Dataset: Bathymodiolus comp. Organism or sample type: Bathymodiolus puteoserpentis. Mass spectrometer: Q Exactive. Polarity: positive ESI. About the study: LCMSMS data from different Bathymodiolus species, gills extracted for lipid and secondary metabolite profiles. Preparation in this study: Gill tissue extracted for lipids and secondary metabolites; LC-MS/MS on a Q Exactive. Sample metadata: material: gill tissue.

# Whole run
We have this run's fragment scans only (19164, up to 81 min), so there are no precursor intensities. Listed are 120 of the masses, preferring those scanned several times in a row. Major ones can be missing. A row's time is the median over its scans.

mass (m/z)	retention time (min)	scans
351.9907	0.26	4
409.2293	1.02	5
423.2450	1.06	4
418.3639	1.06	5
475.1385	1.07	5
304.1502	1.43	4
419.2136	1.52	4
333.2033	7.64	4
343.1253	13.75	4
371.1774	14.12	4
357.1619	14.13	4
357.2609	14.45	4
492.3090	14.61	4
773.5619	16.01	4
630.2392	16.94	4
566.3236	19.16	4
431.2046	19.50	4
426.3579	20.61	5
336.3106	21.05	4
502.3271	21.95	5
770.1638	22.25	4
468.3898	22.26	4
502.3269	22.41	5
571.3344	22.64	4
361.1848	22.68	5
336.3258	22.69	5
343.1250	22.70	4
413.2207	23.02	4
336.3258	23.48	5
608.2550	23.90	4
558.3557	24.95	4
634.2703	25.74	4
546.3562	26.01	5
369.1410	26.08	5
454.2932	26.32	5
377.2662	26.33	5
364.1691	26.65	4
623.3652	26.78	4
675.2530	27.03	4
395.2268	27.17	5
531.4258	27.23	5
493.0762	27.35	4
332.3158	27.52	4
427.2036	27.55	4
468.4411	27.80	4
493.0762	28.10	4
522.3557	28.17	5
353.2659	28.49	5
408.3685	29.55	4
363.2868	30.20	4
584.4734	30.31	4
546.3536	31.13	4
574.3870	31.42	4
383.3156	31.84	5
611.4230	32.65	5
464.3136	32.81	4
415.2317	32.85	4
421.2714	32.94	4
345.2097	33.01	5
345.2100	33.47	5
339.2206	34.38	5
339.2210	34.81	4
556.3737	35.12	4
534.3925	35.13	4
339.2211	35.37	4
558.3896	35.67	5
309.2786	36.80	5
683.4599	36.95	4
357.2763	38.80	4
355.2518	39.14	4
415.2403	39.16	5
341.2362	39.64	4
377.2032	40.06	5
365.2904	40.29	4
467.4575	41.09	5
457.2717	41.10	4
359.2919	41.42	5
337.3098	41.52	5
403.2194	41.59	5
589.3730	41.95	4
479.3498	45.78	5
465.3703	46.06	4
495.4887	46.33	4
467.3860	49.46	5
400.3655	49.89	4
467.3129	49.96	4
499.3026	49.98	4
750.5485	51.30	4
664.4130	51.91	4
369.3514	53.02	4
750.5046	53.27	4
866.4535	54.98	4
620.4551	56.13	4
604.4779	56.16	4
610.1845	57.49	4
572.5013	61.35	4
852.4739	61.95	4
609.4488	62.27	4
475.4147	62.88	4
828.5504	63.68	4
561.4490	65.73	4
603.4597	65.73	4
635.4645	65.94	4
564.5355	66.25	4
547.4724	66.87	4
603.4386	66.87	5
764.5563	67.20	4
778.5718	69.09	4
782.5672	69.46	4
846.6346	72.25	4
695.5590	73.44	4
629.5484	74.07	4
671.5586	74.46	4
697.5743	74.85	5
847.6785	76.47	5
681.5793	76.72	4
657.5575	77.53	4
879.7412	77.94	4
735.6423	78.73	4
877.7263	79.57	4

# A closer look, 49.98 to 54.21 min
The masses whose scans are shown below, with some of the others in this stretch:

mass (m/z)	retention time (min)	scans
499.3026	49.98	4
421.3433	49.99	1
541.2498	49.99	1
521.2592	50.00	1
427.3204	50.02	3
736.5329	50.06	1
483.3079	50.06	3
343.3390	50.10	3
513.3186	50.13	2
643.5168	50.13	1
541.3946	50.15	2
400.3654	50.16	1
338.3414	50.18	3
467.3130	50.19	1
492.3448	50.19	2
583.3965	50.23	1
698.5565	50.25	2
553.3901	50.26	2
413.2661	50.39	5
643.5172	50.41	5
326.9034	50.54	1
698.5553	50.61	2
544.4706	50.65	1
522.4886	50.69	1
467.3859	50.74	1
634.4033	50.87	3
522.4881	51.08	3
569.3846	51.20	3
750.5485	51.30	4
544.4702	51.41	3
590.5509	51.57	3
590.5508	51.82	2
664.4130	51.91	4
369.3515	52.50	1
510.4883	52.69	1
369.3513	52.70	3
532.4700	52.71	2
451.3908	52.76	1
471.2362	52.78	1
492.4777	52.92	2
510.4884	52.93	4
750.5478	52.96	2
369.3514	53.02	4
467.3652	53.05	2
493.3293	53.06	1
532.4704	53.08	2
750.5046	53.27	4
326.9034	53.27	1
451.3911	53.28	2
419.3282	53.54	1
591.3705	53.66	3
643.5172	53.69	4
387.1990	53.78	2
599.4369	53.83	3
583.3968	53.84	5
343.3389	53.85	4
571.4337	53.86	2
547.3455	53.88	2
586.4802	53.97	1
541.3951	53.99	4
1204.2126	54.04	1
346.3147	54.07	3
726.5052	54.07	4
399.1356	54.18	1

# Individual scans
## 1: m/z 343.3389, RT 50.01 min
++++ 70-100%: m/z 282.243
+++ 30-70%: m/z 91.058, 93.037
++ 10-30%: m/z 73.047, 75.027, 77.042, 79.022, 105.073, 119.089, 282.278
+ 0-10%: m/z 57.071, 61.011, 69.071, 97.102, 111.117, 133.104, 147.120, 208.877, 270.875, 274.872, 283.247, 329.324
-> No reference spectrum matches. No formula scored well. By mass alone: 111.117 C8H15+, 97.102 C7H13+, 69.071 C5H9+, 57.071 C4H9+.

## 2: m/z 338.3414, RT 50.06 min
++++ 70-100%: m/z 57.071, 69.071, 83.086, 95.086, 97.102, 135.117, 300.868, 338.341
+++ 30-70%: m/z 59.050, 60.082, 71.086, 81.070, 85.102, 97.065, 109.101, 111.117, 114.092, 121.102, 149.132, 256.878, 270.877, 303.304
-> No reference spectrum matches. No formula scored well. Precursor loses H2O + NH3 to 303.304. By mass alone: 135.117 C10H15+, 121.102 C9H13+, 114.092 C6H12NO+, 111.117 C8H15+, 109.101 C8H13+, 97.102 C7H13+, 97.065 C6H9O+, 95.086 C7H11+, 85.102 C6H13+, 83.086 C6H11+, 81.070 C6H9+, 71.086 C5H11+, 69.071 C5H9+, 60.082 C3H10N+, 59.050 C3H7O+.

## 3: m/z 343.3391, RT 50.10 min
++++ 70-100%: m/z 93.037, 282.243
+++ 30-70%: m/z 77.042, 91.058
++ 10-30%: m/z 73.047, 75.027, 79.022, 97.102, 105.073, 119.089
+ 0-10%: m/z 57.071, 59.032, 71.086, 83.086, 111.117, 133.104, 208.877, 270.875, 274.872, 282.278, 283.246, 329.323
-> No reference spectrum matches. No formula scored well. By mass alone: 111.117 C8H15+, 97.102 C7H13+, 83.086 C6H11+, 71.086 C5H11+.

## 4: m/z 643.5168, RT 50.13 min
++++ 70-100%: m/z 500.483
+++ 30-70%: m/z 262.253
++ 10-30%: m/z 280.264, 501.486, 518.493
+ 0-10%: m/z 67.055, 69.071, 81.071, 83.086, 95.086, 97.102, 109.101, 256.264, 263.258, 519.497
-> Tentatively CCCCCCCCCC=CCCC=CC(O)C(COP(=O)(O)CCN)NC(=O)CCCCCCCCCCCCCCC or a related isomer (C36H71N2O5P, [M+H]+).
Ranked candidates for C36H71N2O5P [M+H]+:
  CCCCCCCCCC=CCCC=CC(O)C(COP(=O)(O)CCN)NC(=O)CCCCCCCCCCCCCCC 38%
  something else 62%
Peaks:
  m/z 518.493 C34H64NO2+
  m/z 500.483 C34H62NO+
  m/z 280.264 C18H34NO+
  m/z 262.253 C18H32N+
  m/z 109.101 C8H13+
  m/z 95.086 C7H11+
  m/z 83.086 C6H11+
  m/z 81.071 C6H9+
  m/z 67.055 C5H7+

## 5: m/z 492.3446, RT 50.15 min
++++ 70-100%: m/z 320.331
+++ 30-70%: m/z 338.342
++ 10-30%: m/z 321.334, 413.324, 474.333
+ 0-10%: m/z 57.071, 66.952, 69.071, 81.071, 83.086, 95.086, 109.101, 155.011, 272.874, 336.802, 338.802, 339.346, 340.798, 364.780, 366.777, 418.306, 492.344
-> Ion formula C25H51NO6P+; adduct and structure open.

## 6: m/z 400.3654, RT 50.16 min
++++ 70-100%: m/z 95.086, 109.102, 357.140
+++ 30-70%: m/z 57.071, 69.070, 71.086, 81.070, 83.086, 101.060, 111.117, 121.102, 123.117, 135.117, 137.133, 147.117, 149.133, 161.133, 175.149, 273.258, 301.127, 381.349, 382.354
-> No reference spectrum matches. No formula scored well. By mass alone: 161.133 C12H17+, 149.133 C11H17+, 147.117 C11H15+, 137.133 C10H17+, 135.117 C10H15+, 123.117 C9H15+, 121.102 C9H13+, 111.117 C8H15+, 109.102 C8H13+, 101.060 C5H9O2+, 95.086 C7H11+, 83.086 C6H11+, 81.070 C6H9+, 71.086 C5H11+, 69.070 C5H9+, 57.071 C4H9+.

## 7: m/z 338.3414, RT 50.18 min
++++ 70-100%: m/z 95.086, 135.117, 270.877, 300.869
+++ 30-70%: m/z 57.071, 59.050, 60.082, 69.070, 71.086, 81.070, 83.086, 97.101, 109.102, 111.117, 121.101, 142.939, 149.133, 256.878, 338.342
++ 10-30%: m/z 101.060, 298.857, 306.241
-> Ion formula C22H44NO+; adduct and structure open. May be an in-source fragment.
Peaks:
  m/z 338.342 C22H44NO+ precursor
  m/z 149.133 C11H17+
  m/z 135.117 C10H15+
  m/z 121.101 C9H13+
  m/z 111.117 C8H15+
  m/z 109.102 C8H13+
  m/z 97.101 C7H13+
  m/z 95.086 C7H11+
  m/z 83.086 C6H11+
  m/z 81.070 C6H9+
  m/z 71.086 C5H11+
  m/z 69.070 C5H9+
  m/z 60.082 C3H10N+
  m/z 59.050 C3H7O+
  m/z 57.071 C4H9+

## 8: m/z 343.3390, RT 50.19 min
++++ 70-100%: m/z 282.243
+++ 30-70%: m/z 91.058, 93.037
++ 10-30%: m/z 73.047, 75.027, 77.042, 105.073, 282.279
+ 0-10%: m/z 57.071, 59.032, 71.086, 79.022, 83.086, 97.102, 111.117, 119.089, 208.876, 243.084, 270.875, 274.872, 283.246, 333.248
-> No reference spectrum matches. No formula scored well. By mass alone: 111.117 C8H15+, 97.102 C7H13+, 83.086 C6H11+, 71.086 C5H11+, 57.071 C4H9+.

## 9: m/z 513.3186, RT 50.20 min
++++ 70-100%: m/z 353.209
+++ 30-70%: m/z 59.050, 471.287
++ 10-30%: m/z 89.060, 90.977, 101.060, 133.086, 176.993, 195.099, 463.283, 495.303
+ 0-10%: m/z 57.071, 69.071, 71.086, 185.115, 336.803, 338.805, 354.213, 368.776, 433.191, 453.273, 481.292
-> Likely formula C29H46O6 ([M+Na]+, ion C29H46NaO6+).
Peaks:
  m/z 353.209 C21H30NaO3+
  m/z 195.099 C9H16NaO3+
  m/z 185.115 C8H18NaO3+
  m/z 101.060 C5H9O2+
  m/z 71.086 C5H11+
  m/z 69.071 C5H9+
  m/z 59.050 C3H7O+
  m/z 57.071 C4H9+

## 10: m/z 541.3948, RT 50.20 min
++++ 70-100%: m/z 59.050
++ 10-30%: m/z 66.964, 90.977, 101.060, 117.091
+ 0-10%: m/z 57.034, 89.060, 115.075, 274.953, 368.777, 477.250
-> Tentatively PPG (9), CC(O)COC(C)COC(C)COC(C)COC(C)COC(C)COC(C)COC(C)COC(C)CO (C27H56O10, [M+H]+). Class: Organooxygen compounds.
Ranked candidates for C27H56O10 [M+H]+:
  PPG (9), CC(O)COC(C)COC(C)COC(C)COC(C)COC(C)COC(C)COC(C)COC(C)CO 62%
  something else 38%
Peaks:
  m/z 117.091 C6H13O2+
  m/z 101.060 C5H9O2+
  m/z 89.060 C4H9O2+
  m/z 59.050 C3H7O+
  m/z 57.034 C3H5O+

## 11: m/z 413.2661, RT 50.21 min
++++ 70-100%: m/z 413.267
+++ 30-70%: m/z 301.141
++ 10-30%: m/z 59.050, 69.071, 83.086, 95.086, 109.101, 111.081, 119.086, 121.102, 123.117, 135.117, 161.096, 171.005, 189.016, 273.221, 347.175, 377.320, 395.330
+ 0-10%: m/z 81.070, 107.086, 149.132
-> Tentative composition C24H38NaO4+.
Peaks:
  m/z 413.267 C24H38NaO4+ precursor
  m/z 301.141 C16H22NaO4+
  m/z 273.221 C19H29O+
  m/z 189.016 C8H6NaO4+
  m/z 161.096 C11H13O+
  m/z 149.132 C11H17+
  m/z 135.117 C10H15+
  m/z 123.117 C9H15+
  m/z 121.102 C9H13+
  m/z 119.086 C9H11+
  m/z 111.081 C7H11O+
  m/z 109.101 C8H13+
  m/z 107.086 C8H11+
  m/z 95.086 C7H11+
  m/z 83.086 C6H11+
  m/z 81.070 C6H9+
  m/z 69.071 C5H9+
  m/z 59.050 C3H7O+

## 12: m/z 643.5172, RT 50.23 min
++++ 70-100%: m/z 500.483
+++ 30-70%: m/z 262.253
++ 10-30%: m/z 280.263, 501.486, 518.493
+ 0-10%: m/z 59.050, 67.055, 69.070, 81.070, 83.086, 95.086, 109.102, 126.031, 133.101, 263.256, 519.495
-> Tentatively CCCCCCCCCC=CCCC=CC(O)C(COP(=O)(O)CCN)NC(=O)CCCCCCCCCCCCCCC or a related isomer (C36H71N2O5P, [M+H]+).
Ranked candidates for C36H71N2O5P [M+H]+:
  CCCCCCCCCC=CCCC=CC(O)C(COP(=O)(O)CCN)NC(=O)CCCCCCCCCCCCCCC 38%
  something else 62%
Peaks:
  m/z 518.493 C34H64NO2+
  m/z 500.483 C34H62NO+
  m/z 280.263 C18H34NO+
  m/z 262.253 C18H32N+
  m/z 109.102 C8H13+
  m/z 95.086 C7H11+
  m/z 81.070 C6H9+

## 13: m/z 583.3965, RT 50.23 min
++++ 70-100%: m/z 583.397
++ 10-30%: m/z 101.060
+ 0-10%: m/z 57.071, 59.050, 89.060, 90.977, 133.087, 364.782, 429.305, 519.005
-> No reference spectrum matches. Ranked ion formulas (unconfirmed): C31H55N2O8+, score 0.11. By mass alone: 133.087 C6H13O3+, 101.060 C5H9O2+, 89.060 C4H9O2+, 59.050 C3H7O+, 57.071 C4H9+.

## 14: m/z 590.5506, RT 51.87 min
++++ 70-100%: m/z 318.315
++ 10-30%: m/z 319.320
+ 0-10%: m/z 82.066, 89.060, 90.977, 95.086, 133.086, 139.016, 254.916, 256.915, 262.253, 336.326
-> Tentatively the lipid Cer 38:3;O2 (C38H71NO3, [M+H]+).
Peaks:
  m/z 318.315 C22H40N+

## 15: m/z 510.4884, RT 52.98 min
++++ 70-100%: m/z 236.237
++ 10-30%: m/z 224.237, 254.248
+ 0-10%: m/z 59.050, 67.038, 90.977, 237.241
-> Probably Cer 32:1;O2, C32H63NO3, as [M+H]+.
Peaks:
  m/z 254.248 C16H32NO+
  m/z 236.237 C16H30N+
  m/z 224.237 C15H30N+

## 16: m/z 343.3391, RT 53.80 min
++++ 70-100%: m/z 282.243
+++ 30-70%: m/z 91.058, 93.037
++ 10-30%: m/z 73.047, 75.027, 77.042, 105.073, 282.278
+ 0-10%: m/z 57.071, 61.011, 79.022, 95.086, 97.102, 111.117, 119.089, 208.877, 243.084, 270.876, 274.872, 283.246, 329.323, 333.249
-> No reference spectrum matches. No formula scored well. By mass alone: 97.102 C7H13+, 95.086 C7H11+, 57.071 C4H9+.

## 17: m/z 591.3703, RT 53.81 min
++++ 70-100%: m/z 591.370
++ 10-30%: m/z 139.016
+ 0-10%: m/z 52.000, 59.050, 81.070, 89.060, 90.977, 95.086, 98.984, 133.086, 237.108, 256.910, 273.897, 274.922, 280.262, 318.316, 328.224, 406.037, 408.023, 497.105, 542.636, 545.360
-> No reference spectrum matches. No formula scored well. By mass alone: 133.086 C6H13O3+, 95.086 C7H11+, 89.060 C4H9O2+, 81.070 C6H9+, 59.050 C3H7O+.

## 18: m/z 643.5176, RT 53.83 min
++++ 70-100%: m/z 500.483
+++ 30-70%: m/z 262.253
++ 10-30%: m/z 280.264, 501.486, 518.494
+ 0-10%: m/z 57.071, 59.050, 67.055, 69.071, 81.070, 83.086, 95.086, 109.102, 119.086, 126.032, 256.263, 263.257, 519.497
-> Tentatively CCCCCCCCCC=CCCC=CC(O)C(COP(=O)(O)CCN)NC(=O)CCCCCCCCCCCCCCC or a related isomer (C36H71N2O5P, [M+H]+). Class: Sphingolipids.
Ranked candidates for C36H71N2O5P [M+H]+:
  CCCCCCCCCC=CCCC=CC(O)C(COP(=O)(O)CCN)NC(=O)CCCCCCCCCCCCCCC 38%
  something else 62%
Peaks:
  m/z 518.494 C34H64NO2+
  m/z 500.483 C34H62NO+
  m/z 280.264 C18H34NO+
  m/z 262.253 C18H32N+
  m/z 109.102 C8H13+
  m/z 95.086 C7H11+
  m/z 83.086 C6H11+
  m/z 81.070 C6H9+
  m/z 69.071 C5H9+
  m/z 67.055 C5H7+
  m/z 59.050 C3H7O+

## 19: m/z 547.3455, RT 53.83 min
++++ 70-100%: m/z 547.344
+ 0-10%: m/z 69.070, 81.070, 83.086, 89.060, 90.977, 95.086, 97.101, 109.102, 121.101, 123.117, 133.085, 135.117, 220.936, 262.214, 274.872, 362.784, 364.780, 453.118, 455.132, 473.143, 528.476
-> Likely formula C26H52O10 ([M+Na]+, ion C26H52NaO10+). Another ion of the same compound would help confirm this.
Peaks:
  m/z 547.344 C26H52NaO10+ precursor
  m/z 135.117 C10H15+
  m/z 123.117 C9H15+
  m/z 121.101 C9H13+
  m/z 109.102 C8H13+
  m/z 97.101 C7H13+
  m/z 95.086 C7H11+
  m/z 89.060 C4H9O2+
  m/z 83.086 C6H11+
  m/z 81.070 C6H9+
  m/z 69.070 C5H9+

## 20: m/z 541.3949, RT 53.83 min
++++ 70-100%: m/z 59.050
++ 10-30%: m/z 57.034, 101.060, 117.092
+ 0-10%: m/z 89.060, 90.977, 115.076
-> Tentatively PPG (9), CC(O)COC(C)COC(C)COC(C)COC(C)COC(C)COC(C)COC(C)COC(C)CO (C27H56O10, [M+H]+).
Ranked candidates for C27H56O10 [M+H]+:
  PPG (9), CC(O)COC(C)COC(C)COC(C)COC(C)COC(C)COC(C)COC(C)COC(C)CO 62%
  something else 38%
Peaks:
  m/z 117.092 C6H13O2+
  m/z 101.060 C5H9O2+
  m/z 89.060 C4H9O2+
  m/z 59.050 C3H7O+
  m/z 57.034 C3H5O+

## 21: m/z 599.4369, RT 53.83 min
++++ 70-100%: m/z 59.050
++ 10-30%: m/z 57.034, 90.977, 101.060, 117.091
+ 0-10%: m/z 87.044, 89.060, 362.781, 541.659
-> Tentatively CC(O)COC(C)COC(C)COC(C)COC(C)COCC(C)OCC(C)OCC(C)OCC(C)OCC(C)O or a related isomer (C30H62O11, [M+H]+).
Peaks:
  m/z 117.091 C6H13O2+
  m/z 101.060 C5H9O2+
  m/z 89.060 C4H9O2+
  m/z 59.050 C3H7O+
  m/z 57.034 C3H5O+

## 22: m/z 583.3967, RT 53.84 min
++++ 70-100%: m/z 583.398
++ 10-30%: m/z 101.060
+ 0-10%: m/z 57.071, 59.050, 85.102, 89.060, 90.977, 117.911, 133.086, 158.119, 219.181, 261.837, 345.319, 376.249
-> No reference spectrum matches. Ranked ion formulas (unconfirmed): C31H55N2O8+, score 0.08. By mass alone: 101.060 C5H9O2+, 89.060 C4H9O2+, 85.102 C6H13+, 59.050 C3H7O+, 57.071 C4H9+.

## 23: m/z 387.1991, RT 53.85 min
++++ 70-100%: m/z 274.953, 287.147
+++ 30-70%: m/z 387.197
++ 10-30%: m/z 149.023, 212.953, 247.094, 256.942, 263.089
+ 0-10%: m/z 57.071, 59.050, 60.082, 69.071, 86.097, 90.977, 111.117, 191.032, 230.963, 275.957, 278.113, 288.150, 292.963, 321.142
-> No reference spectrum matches. No formula scored well. By mass alone: 111.117 C8H15+, 86.097 C5H12N+, 69.071 C5H9+.

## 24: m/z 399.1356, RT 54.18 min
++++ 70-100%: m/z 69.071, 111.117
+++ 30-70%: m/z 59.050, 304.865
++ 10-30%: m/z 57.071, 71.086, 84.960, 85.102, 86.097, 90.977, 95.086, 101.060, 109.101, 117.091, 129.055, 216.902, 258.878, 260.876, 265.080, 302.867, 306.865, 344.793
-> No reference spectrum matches. No formula scored well. By mass alone: 117.091 C6H13O2+, 111.117 C8H15+, 109.101 C8H13+, 101.060 C5H9O2+, 95.086 C7H11+, 86.097 C5H12N+, 85.102 C6H13+, 71.086 C5H11+, 69.071 C5H9+.

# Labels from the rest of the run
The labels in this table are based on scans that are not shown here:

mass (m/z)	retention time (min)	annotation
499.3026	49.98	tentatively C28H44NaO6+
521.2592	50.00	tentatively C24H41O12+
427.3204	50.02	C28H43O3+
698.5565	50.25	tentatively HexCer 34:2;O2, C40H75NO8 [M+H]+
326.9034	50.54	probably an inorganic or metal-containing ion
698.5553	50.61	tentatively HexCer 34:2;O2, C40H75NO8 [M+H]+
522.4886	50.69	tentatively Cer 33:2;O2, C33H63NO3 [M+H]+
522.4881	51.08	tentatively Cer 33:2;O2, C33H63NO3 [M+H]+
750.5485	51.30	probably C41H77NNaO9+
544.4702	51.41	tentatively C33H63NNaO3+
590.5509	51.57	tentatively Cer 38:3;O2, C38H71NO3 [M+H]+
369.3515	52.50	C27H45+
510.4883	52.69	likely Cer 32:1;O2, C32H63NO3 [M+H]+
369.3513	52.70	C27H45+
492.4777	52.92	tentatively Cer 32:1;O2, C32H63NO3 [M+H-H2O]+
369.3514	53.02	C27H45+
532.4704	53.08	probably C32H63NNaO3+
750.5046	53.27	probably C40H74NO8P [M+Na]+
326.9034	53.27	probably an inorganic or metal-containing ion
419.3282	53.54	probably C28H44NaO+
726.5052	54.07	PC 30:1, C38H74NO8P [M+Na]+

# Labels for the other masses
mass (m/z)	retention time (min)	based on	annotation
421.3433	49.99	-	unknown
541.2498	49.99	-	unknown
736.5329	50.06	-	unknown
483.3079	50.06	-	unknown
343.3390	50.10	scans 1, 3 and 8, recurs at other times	unknown (perhaps background, or a peak's tail)
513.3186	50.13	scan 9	probably C29H46O6 [M+Na]+
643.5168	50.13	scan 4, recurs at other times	tentatively CCCCCCCCCC=CCCC=CC(O)C(COP(=O)(O)CCN)NC(=O)CCCCCCCCCCCCCCC or an isomer, C36H71N2O5P [M+H]+ (perhaps background, or a peak's tail)
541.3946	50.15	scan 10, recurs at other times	tentatively PPG (9), C27H56O10 [M+H]+, usually a lab contaminant (perhaps background, or a peak's tail)
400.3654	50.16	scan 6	unknown
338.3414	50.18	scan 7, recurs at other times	C22H44NO+ (perhaps background, or a peak's tail)
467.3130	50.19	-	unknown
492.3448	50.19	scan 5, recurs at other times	probably C25H51NO6P+ (perhaps background, or a peak's tail)
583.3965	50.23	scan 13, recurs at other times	unknown (perhaps background, or a peak's tail)
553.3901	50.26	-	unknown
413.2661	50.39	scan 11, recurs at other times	tentatively C24H38NaO4+ (perhaps background, or a peak's tail)
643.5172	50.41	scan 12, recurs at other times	tentatively CCCCCCCCCC=CCCC=CC(O)C(COP(=O)(O)CCN)NC(=O)CCCCCCCCCCCCCCC or an isomer, C36H71N2O5P [M+H]+ (perhaps background, or a peak's tail)
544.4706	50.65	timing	probably [M+Na]+ of the molecule that gives 522.4886 (tentatively Cer 33:2;O2)
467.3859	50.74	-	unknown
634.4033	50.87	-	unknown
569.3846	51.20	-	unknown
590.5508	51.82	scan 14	tentatively Cer 38:3;O2, C38H71NO3 [M+H]+
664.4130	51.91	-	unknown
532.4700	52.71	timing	probably [M+Na]+ of the molecule that gives 510.4883 (likely Cer 32:1;O2)
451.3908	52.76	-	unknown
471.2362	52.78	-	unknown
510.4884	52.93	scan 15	likely Cer 32:1;O2, C32H63NO3 [M+H]+
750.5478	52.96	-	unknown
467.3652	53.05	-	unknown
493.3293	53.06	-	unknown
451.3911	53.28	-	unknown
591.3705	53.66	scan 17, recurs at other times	unknown (perhaps background, or a peak's tail)
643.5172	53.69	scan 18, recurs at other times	tentatively CCCCCCCCCC=CCCC=CC(O)C(COP(=O)(O)CCN)NC(=O)CCCCCCCCCCCCCCC or an isomer, C36H71N2O5P [M+H]+ (perhaps background, or a peak's tail)
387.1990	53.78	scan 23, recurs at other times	unknown (perhaps background, or a peak's tail)
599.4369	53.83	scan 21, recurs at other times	tentatively CC(O)COC(C)COC(C)COC(C)COC(C)COCC(C)OCC(C)OCC(C)OCC(C)OCC(C)O or an isomer, C30H62O11 [M+H]+, usually a lab contaminant (perhaps background, or a peak's tail)
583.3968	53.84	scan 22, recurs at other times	unknown (perhaps background, or a peak's tail)
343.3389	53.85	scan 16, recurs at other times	unknown (perhaps background, or a peak's tail)
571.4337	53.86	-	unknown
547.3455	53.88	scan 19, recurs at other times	probably C26H52O10 [M+Na]+ (perhaps background, or a peak's tail)
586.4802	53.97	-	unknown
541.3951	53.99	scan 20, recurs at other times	tentatively PPG (9), C27H56O10 [M+H]+, usually a lab contaminant (perhaps background, or a peak's tail)
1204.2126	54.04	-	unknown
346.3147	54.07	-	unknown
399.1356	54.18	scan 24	unknown

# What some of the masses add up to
- At 50.69 min, 2 masses probably come from one molecule, tentatively Cer 33:2;O2 (C33H63NO3): 522.4886 [M+H]+ and 544.4706 [M+Na]+.
- At 52.69 min, 2 masses probably come from one molecule, likely Cer 32:1;O2 (C32H63NO3): 510.4883 [M+H]+ and 532.4700 [M+Na]+.